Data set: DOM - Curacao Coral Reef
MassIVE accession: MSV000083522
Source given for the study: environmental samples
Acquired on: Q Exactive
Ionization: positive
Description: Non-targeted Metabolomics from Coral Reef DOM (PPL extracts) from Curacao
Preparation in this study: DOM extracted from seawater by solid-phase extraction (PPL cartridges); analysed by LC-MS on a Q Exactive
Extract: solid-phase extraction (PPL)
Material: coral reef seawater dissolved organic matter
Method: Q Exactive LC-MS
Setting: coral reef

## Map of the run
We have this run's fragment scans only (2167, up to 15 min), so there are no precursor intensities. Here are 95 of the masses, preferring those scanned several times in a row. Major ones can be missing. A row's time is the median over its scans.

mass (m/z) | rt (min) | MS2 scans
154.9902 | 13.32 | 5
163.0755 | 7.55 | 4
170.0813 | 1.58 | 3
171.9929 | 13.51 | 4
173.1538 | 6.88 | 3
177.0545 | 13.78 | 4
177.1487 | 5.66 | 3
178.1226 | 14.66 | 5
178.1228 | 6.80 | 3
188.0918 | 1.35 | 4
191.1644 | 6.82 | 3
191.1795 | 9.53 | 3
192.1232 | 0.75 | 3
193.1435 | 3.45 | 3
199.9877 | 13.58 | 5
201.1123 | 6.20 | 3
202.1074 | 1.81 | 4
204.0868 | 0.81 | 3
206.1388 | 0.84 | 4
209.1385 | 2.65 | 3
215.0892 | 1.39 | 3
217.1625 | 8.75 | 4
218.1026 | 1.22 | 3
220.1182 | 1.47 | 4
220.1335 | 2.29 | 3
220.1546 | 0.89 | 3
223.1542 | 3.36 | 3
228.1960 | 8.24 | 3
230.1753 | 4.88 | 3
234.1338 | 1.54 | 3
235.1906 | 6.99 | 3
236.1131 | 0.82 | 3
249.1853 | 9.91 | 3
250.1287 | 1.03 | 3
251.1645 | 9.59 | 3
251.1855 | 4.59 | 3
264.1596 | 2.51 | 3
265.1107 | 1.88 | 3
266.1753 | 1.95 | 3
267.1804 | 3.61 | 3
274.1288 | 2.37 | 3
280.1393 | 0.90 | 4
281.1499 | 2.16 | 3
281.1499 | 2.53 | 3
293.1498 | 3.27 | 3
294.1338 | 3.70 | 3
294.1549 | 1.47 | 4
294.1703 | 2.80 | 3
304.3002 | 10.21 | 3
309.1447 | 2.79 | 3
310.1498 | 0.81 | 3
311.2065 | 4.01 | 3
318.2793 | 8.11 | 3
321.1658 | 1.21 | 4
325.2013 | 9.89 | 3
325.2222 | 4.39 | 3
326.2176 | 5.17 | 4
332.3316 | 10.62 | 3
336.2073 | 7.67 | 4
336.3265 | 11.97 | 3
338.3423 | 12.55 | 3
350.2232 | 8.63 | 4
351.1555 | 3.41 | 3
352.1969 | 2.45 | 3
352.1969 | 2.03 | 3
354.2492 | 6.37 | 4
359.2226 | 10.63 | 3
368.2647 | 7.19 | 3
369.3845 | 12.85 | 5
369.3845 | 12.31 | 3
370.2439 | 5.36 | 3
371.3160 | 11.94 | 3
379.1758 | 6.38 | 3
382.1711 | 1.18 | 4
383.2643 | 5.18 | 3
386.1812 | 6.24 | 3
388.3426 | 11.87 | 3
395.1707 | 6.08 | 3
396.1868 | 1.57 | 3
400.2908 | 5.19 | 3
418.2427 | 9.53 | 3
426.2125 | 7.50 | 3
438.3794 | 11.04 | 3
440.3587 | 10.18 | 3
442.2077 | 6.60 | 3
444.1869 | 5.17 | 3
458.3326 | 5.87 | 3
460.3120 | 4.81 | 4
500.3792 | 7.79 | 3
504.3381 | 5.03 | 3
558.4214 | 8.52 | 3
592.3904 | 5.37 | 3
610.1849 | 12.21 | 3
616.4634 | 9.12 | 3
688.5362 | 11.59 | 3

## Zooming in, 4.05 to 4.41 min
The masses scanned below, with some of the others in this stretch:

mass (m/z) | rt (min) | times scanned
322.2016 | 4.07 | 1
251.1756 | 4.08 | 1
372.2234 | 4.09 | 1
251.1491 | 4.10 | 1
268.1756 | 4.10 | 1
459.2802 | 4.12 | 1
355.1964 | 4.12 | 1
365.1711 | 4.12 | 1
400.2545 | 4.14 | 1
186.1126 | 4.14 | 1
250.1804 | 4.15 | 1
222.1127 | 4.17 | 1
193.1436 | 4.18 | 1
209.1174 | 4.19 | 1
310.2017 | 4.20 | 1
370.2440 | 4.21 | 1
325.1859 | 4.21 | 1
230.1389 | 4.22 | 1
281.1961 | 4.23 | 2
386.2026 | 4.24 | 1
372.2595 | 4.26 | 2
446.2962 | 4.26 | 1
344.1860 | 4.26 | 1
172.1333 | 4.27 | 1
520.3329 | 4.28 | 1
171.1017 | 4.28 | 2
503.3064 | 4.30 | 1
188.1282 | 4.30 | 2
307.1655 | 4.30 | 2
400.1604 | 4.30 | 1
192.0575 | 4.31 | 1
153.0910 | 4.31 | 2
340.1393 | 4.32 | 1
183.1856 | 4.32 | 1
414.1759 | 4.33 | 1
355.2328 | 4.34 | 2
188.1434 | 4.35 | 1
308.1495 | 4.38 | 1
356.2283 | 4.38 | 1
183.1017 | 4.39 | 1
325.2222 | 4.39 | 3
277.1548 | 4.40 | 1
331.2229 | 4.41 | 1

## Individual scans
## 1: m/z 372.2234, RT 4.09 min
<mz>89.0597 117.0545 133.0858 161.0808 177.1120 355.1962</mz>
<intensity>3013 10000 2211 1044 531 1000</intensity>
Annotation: [M+NH4]+ of C15H30O9, probably COC(=O)COCCOCCOCCOCCOCCOCCO. Likely class: Carboxylic acids and derivatives.
Annotated peaks:
  89.0597 = C4H9O2+ (*CCOCCO)
  117.0545 = C5H9O3+
  133.0858 = C6H13O3+ (*CCOCCOCCO)
  161.0808 = C7H13O4+
  177.1120 = C8H17O4+ (*CCOCCOCCOCCO)
  355.1962 = C15H31O9+
Candidates for C15H30O9 [M+NH4]+, with the chance of each:
  0.73 COC(=O)COCCOCCOCCOCCOCCOCCO
  0.05 O=C(O)CCOCCOCCOCCOCCOCCOCCO
  0.22 other

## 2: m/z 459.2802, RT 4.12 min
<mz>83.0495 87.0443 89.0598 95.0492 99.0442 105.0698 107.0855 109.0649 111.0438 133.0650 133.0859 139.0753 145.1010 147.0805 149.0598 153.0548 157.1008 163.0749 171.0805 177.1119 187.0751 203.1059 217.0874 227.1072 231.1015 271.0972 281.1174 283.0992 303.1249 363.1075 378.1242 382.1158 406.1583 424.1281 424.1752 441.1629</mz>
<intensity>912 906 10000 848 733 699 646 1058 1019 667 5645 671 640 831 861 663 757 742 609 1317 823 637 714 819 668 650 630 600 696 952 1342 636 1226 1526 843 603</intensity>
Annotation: [M+H]+ of C20H42O11, probably decaethylene glycol, OCCOCCOCCOCCOCCOCCOCCOCCOCCOCCO. Likely class: Organooxygen compounds.
Annotated peaks:
  83.0495 = C5H7O+
  87.0443 = C4H7O2+
  89.0598 = C4H9O2+ (*CCOCCO)
  95.0492 = C6H7O+
  99.0442 = C5H7O2+
  105.0698 = C8H9+
  107.0855 = C8H11+
  109.0649 = C7H9O+
  111.0438 = C6H7O2+
  133.0650 = C9H9O+
  133.0859 = C6H13O3+ (*CCOCCOCCO)
  139.0753 = C8H11O2+
  145.1010 = C11H13+
  147.0805 = C10H11O+
  149.0598 = C9H9O2+
  153.0548 = C8H9O3+
  157.1008 = C12H13+
  163.0749 = C10H11O2+
  171.0805 = C12H11O+
  177.1119 = C8H17O4+ (*CCOCCOCCOCCO)
  187.0751 = C12H11O2+
  203.1059 = C13H15O2+
  227.1072 = C15H15O2+
  231.1015 = C14H15O3+
Candidates for C20H42O11 [M+H]+, with the chance of each:
  0.83 decaethylene glycol, OCCOCCOCCOCCOCCOCCOCCOCCOCCOCCO
  0.17 other

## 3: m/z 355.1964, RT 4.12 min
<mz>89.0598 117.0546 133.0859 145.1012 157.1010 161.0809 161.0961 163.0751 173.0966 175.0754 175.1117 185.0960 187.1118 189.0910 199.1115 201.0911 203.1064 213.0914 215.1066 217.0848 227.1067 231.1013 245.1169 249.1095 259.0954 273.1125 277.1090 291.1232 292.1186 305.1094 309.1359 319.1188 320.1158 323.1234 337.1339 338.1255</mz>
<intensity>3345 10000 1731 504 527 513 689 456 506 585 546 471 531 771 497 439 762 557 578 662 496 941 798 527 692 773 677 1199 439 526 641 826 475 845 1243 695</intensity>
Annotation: Elutes with scan 1, and the two masses fit one molecule, C15H30O9, as [M+NH4]+ there and [M+H]+ here. [M+H]+ of C15H30O9; a weak lead is COC(=O)COCCOCCOCCOCCOCCOCCO or something close to it. Likely class: Carboxylic acids and derivatives.
Annotated peaks:
  89.0598 = C4H9O2+
  117.0546 = C5H9O3+
  133.0859 = C6H13O3+
  145.1012 = C11H13+
  157.1010 = C12H13+
  161.0809 = C7H13O4+
  161.0961 = C11H13O+
  163.0751 = C10H11O2+
  173.0966 = C12H13O+
  175.0754 = C11H11O2+
  175.1117 = C12H15O+
  185.0960 = C13H13O+
  187.1118 = C13H15O+
  189.0910 = C12H13O2+
Candidates for C15H30O9 [M+H]+, with the chance of each:
  0.27 COC(=O)COCCOCCOCCOCCOCCOCCO
  0.73 other

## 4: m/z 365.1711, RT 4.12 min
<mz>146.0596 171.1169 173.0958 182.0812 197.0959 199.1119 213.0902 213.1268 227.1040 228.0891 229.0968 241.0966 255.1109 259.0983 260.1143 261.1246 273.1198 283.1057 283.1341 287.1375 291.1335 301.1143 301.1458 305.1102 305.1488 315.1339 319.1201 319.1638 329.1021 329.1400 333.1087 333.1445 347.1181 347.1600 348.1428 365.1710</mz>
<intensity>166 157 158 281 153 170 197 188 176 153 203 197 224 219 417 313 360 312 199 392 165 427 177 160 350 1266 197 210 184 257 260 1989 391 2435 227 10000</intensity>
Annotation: Likely formula C18H24N2O6 ([M+H]+, ion C18H25N2O6+).
Annotated peaks:
  146.0596 = C9H8NO+
  171.1169 = C13H15+
  173.0958 = C12H13O+
  182.0812 = C9H12NO3+
  197.0959 = C14H13O+
  199.1119 = C14H15O+
  213.0902 = C14H13O2+
  213.1268 = C15H17O+
  229.0968 = C13H13N2O2+
  273.1198 = C12H19NO6+•
  283.1057 = C13H17NO6+•
  291.1335 = C15H19N2O4+
  305.1488 = C16H21N2O4+
  315.1339 = C17H19N2O4+
  333.1445 = C17H21N2O5+
  347.1600 = C18H23N2O5+
  365.1710 = C18H25N2O6+ (precursor)

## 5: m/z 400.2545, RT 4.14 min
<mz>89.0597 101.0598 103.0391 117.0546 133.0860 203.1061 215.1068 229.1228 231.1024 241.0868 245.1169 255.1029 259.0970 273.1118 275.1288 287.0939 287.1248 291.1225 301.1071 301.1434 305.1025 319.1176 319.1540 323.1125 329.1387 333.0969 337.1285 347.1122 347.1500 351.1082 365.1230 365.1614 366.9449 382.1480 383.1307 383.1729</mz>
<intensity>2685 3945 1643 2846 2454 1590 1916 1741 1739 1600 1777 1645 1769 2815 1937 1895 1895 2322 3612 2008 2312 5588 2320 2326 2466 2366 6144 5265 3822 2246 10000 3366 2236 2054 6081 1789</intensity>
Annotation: Likely formula C17H34O9 ([M+NH4]+, ion C17H38NO9+). Some main peaks are unassigned, so the spectrum may be mixed.

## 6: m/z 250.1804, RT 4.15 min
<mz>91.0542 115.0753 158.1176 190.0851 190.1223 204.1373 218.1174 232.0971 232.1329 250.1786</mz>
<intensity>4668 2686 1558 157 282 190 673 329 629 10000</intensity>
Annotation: Candidate ion formulas, none certain: C15H24NO2+, score 0.93. The first would be C15H23NO2 as [M+H]+. If C15H24NO2+: assigned product ions: 190.1223 C12H16NO+, 158.1176 C8H16NO2+, 115.0753 C6H11O2+, 91.0542 C7H7+.

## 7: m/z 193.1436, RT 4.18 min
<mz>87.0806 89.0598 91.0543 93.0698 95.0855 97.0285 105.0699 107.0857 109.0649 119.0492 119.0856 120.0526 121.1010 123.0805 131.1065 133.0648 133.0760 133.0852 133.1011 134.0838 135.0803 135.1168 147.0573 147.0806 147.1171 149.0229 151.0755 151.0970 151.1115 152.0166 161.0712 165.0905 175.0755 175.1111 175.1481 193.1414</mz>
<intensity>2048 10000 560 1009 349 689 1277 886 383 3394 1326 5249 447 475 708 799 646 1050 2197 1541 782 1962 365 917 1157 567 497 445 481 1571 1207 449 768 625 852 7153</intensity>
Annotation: Fragments with one fitting formula: 133.0760 C8H9N2+, 131.1065 C7H15O2+, 89.0598 C4H9O2+, 87.0806 C5H11O+. Possible markers: 89.0598 (polyethylene glycol unit).

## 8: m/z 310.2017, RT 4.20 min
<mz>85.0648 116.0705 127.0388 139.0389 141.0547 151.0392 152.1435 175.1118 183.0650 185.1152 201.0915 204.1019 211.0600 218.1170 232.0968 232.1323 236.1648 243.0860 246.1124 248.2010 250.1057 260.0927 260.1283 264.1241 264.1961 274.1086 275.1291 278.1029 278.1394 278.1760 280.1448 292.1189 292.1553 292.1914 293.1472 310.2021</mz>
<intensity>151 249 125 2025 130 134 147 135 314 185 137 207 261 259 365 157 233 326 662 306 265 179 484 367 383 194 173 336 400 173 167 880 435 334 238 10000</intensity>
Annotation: Ion formula probably C17H28NO4+. This scan alone may not settle the call.

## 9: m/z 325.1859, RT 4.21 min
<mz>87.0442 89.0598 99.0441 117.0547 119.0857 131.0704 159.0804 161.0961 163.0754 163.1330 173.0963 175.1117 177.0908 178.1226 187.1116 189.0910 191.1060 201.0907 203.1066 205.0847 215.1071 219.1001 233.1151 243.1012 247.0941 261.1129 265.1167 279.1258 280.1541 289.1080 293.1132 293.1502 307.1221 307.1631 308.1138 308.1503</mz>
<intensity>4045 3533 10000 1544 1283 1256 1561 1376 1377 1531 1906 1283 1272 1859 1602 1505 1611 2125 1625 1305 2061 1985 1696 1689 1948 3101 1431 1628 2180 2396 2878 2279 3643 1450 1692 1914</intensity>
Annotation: Precursor loses C6H10O5 to 163.1330. Fragments with one fitting formula: 163.1330 C8H19O3+, 131.0704 C6H11O3+, 119.0857 C9H11+, 117.0547 C5H9O3+, 99.0441 C5H7O2+, 89.0598 C4H9O2+, 87.0442 C4H7O2+. Possible markers: 89.0598 (polyethylene glycol unit).

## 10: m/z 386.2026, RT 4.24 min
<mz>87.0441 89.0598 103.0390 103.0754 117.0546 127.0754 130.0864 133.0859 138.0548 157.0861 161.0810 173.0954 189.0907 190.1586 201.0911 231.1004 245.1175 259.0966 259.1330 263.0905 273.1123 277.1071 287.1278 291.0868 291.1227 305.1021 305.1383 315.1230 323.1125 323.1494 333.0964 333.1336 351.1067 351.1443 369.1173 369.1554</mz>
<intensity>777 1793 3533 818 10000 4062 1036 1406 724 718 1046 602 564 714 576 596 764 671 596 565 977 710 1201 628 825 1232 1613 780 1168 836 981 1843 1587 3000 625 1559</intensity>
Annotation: [M+NH4]+ of C15H28O10; a weak lead is COC(=O)COCCOCCOCCOCCOCCOCC(=O)O or something close to it.
Annotated peaks:
  87.0441 = C4H7O2+
  89.0598 = C4H9O2+
  103.0390 = C4H7O3+
  103.0754 = C5H11O2+
  117.0546 = C5H9O3+
  127.0754 = C7H11O2+
  133.0859 = C6H13O3+
  157.0861 = C8H13O3+
  161.0810 = C7H13O4+
  173.0954 = C12H13O+
  189.0907 = C12H13O2+
  190.1586 = C13H20N+
  201.0911 = C13H13O2+
Candidates for C15H28O10 [M+NH4]+, with the chance of each:
  0.25 COC(=O)COCCOCCOCCOCCOCCOCC(=O)O
  0.75 other

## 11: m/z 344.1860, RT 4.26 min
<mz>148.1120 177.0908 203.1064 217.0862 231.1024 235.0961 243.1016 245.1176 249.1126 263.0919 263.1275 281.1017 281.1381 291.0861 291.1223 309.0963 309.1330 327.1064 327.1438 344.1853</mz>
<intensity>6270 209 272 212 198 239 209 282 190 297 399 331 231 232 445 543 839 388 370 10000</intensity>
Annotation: Ion formula probably C20H26NO4+.
Annotated peaks:
  148.1120 = C10H14N+
  203.1064 = C13H15O2+
  245.1176 = C15H17O3+
  263.1275 = C15H19O4+
  344.1853 = C20H26NO4+ (precursor)

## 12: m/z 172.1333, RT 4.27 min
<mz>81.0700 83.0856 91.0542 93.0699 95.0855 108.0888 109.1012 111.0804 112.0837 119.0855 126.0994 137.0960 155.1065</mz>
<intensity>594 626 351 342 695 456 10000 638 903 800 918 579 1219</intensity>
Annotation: Likely formula C9H14O2 ([M+NH4]+, ion C9H18NO2+).
Annotated peaks:
  81.0700 = C6H9+
  83.0856 = C6H11+
  95.0855 = C7H11+
  109.1012 = C8H13+
  111.0804 = C7H11O+
  119.0855 = C9H11+
  137.0960 = C9H13O+
  155.1065 = C9H15O2+

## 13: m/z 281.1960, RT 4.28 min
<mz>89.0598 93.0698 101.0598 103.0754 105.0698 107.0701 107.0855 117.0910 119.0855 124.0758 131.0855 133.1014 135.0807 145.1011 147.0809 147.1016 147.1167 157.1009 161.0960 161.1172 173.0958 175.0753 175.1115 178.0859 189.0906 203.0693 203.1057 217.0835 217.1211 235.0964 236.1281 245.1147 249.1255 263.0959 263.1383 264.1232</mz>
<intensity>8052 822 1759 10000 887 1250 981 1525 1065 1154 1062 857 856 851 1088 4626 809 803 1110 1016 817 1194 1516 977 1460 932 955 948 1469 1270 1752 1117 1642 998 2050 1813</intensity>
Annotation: Fragments with one fitting formula: 161.1172 C8H17O3+, 147.1016 C7H15O3+, 124.0758 C7H10NO+, 117.0910 C6H13O2+, 107.0701 C4H11O3+, 103.0754 C5H11O2+, 89.0598 C4H9O2+. Possible markers: 89.0598 (polyethylene glycol unit). Candidate ion formulas, none certain: C13H29O6+, score 0.49.

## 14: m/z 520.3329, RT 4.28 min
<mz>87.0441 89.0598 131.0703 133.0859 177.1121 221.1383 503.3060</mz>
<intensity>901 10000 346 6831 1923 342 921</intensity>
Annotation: Neutral formula C22H46O12 ([M+NH4]+); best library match undecaethylene glycol, SMILES OCCOCCOCCOCCOCCOCCOCCOCCOCCOCCOCCO. Compound class: Organic oxygen compounds / Organooxygen compounds.
Annotated peaks:
  87.0441 = C4H7O2+
  89.0598 = C4H9O2+ (*CCOCCO)
  131.0703 = C6H11O3+
  133.0859 = C6H13O3+ (*CCOCCOCCO)
  177.1121 = C8H17O4+ (*CCOCCOCCOCCO)
  221.1383 = C10H21O5+ (*CCOCCOCCOCCOCCO)
  503.3060 = C22H47O12+

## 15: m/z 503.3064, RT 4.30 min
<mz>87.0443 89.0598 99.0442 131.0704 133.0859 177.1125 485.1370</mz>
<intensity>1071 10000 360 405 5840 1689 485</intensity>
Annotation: Appears at about the same time as scan 14, and the two masses fit one molecule, C22H46O12, as [M+NH4]+ there and [M+H]+ here. C22H46O12, [M+H]+: undecaethylene glycol or an isomer (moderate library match). OCCOCCOCCOCCOCCOCCOCCOCCOCCOCCOCCO. Compound class: Organic oxygen compounds / Organooxygen compounds.
Annotated peaks:
  87.0443 = C4H7O2+
  89.0598 = C4H9O2+
  131.0704 = C6H11O3+
  133.0859 = C6H13O3+
  177.1125 = C8H17O4+

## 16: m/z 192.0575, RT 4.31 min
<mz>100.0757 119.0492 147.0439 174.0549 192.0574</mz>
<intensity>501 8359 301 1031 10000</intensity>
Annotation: Candidate ion formulas, none certain: C11H11ClN+, score 0.76.

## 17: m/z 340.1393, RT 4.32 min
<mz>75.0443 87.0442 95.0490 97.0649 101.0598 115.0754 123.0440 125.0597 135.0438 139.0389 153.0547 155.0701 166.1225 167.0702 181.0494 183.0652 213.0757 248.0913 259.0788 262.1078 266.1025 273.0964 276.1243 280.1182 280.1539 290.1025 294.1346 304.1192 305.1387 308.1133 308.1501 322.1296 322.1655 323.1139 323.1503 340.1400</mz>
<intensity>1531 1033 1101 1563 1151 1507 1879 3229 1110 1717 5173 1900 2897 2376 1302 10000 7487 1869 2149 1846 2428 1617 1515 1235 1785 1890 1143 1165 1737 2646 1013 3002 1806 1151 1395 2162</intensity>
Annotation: Ion formula C16H22NO7+; adduct and structure open.
Annotated peaks:
  75.0443 = C3H7O2+
  87.0442 = C4H7O2+
  95.0490 = C6H7O+
  97.0649 = C6H9O+
  101.0598 = C5H9O2+
  115.0754 = C6H11O2+
  123.0440 = C7H7O2+
  125.0597 = C7H9O2+
  135.0438 = C8H7O2+
  139.0389 = C7H7O3+
  153.0547 = C8H9O3+
  155.0701 = C8H11O3+
  166.1225 = C10H16NO+
  167.0702 = C9H11O3+
  181.0494 = C9H9O4+
  183.0652 = C9H11O4+
  213.0757 = C10H13O5+
  248.0913 = C13H14NO4+
  262.1078 = C14H16NO4+
  266.1025 = C13H16NO5+
  273.0964 = C12H17O7+
  280.1182 = C14H18NO5+
  290.1025 = C15H16NO5+
  294.1346 = C15H20NO5+
  308.1133 = C15H18NO6+
  340.1400 = C16H22NO7+ (precursor)

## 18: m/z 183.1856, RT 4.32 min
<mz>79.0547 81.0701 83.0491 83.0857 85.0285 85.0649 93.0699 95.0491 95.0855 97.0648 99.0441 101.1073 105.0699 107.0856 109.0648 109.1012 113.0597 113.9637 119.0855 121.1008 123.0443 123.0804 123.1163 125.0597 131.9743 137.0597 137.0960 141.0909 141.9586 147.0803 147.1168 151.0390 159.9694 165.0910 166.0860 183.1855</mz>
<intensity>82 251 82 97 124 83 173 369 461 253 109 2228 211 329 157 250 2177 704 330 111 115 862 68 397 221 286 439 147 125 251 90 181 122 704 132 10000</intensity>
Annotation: Likely formula C11H22N2 ([M+H]+, ion C11H23N2+).

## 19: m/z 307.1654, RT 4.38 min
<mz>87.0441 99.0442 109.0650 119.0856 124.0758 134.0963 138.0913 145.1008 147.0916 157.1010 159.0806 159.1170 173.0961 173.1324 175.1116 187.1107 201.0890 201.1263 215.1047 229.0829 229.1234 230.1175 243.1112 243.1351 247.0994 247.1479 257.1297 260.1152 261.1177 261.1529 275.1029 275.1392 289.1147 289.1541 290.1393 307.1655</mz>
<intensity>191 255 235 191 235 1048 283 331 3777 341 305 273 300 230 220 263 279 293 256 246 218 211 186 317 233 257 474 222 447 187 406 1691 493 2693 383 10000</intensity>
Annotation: Ion formula probably C16H23N2O4+.
Annotated peaks:
  87.0441 = C4H7O2+
  99.0442 = C5H7O2+
  109.0650 = C7H9O+
  119.0856 = C9H11+
  124.0758 = C7H10NO+
  134.0963 = C9H12N+
  138.0913 = C8H12NO+
  145.1008 = C11H13+
  147.0916 = C9H11N2+
  157.1010 = C12H13+
  159.0806 = C11H11O+
  159.1170 = C12H15+
  173.0961 = C12H13O+
  173.1324 = C13H17+
  175.1116 = C12H15O+
  230.1175 = C14H16NO2+
  275.1392 = C15H19N2O3+
  289.1541 = C16H21N2O3+
  290.1393 = C16H20NO4+
  307.1655 = C16H23N2O4+ (precursor)

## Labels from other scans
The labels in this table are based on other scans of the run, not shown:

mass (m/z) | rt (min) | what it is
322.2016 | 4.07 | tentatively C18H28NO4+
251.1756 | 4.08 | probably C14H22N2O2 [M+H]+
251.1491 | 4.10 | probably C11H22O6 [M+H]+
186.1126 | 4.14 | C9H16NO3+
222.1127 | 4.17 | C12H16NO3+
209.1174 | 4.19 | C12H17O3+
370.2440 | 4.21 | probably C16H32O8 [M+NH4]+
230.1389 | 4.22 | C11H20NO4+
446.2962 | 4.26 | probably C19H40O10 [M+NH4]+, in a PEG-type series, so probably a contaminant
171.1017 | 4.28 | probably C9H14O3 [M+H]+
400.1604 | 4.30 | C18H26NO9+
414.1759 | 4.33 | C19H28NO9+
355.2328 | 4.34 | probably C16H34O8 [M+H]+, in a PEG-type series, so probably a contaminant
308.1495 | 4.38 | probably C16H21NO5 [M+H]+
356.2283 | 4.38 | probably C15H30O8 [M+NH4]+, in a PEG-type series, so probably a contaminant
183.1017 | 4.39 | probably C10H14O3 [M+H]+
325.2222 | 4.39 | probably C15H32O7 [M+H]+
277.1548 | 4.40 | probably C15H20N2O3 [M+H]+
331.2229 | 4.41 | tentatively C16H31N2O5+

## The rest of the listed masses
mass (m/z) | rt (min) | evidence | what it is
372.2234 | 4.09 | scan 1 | likely COC(=O)COCCOCCOCCOCCOCCOCCO, C15H30O9 [M+NH4]+, usually a lab contaminant
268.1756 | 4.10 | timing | probably [M+NH4]+ of the molecule that gives 251.1491 (C11H22O6)
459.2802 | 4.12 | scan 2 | likely decaethylene glycol, C20H42O11 [M+H]+, usually a lab contaminant
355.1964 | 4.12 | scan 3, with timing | probably [M+H]+ of the molecule that gives 372.2234 (likely COC(=O)COCCOCCOCCOCCOCCOCCO), usually a lab contaminant
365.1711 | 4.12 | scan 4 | probably C18H24N2O6 [M+H]+
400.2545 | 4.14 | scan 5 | probably C17H34O9 [M+NH4]+ (the spectrum may be mixed), in a PEG-type series, so probably a contaminant
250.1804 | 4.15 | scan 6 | unassigned
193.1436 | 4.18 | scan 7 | unassigned
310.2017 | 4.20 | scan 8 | tentatively C17H28NO4+
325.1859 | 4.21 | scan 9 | unassigned
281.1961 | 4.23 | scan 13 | unassigned
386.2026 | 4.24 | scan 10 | tentatively COC(=O)COCCOCCOCCOCCOCCOCC(=O)O or an isomer, C15H28O10 [M+NH4]+, usually a lab contaminant
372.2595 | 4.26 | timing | probably [M+NH4]+ of the molecule that gives 355.2328 (C16H34O8), in a PEG-type series, so probably a contaminant
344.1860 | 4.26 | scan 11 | tentatively C20H26NO4+
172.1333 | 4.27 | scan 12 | probably C9H14O2 [M+NH4]+
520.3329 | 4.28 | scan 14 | putatively undecaethylene glycol, C22H46O12 [M+NH4]+, usually a lab contaminant
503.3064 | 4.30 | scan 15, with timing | probably [M+H]+ of the molecule that gives 520.3329 (putatively undecaethylene glycol), usually a lab contaminant
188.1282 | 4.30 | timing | probably [M+NH4]+ of the molecule that gives 171.1017 (C9H14O3)
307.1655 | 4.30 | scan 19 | tentatively C16H23N2O4+
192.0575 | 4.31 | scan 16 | unassigned
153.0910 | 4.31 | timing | probably [M+H-H2O]+ of the molecule that gives 171.1017 (C9H14O3)
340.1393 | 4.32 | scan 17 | C16H22NO7+
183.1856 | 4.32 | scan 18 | probably C11H22N2 [M+H]+
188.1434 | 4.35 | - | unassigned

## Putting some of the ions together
- At 4.09 min, 2 masses probably come from one molecule, likely COC(=O)COCCOCCOCCOCCOCCOCCO (C15H30O9), usually a lab contaminant: 372.2234 [M+NH4]+ and 355.1964 [M+H]+.
- At 4.10 min, 2 masses probably come from one molecule, C11H22O6: 251.1491 [M+H]+ and 268.1756 [M+NH4]+.
- At 4.28 min, 2 masses probably come from one molecule, putatively undecaethylene glycol (C22H46O12), usually a lab contaminant: 520.3329 [M+NH4]+ and 503.3064 [M+H]+.
- At 4.28 min, 3 masses probably come from one molecule, C9H14O3: 171.1017 [M+H]+, 188.1282 [M+NH4]+ and 153.0910 [M+H-H2O]+.
- At 4.34 min, 2 masses probably come from one molecule, C16H34O8, in a PEG-type series, so probably a contaminant: 355.2328 [M+H]+ and 372.2595 [M+NH4]+.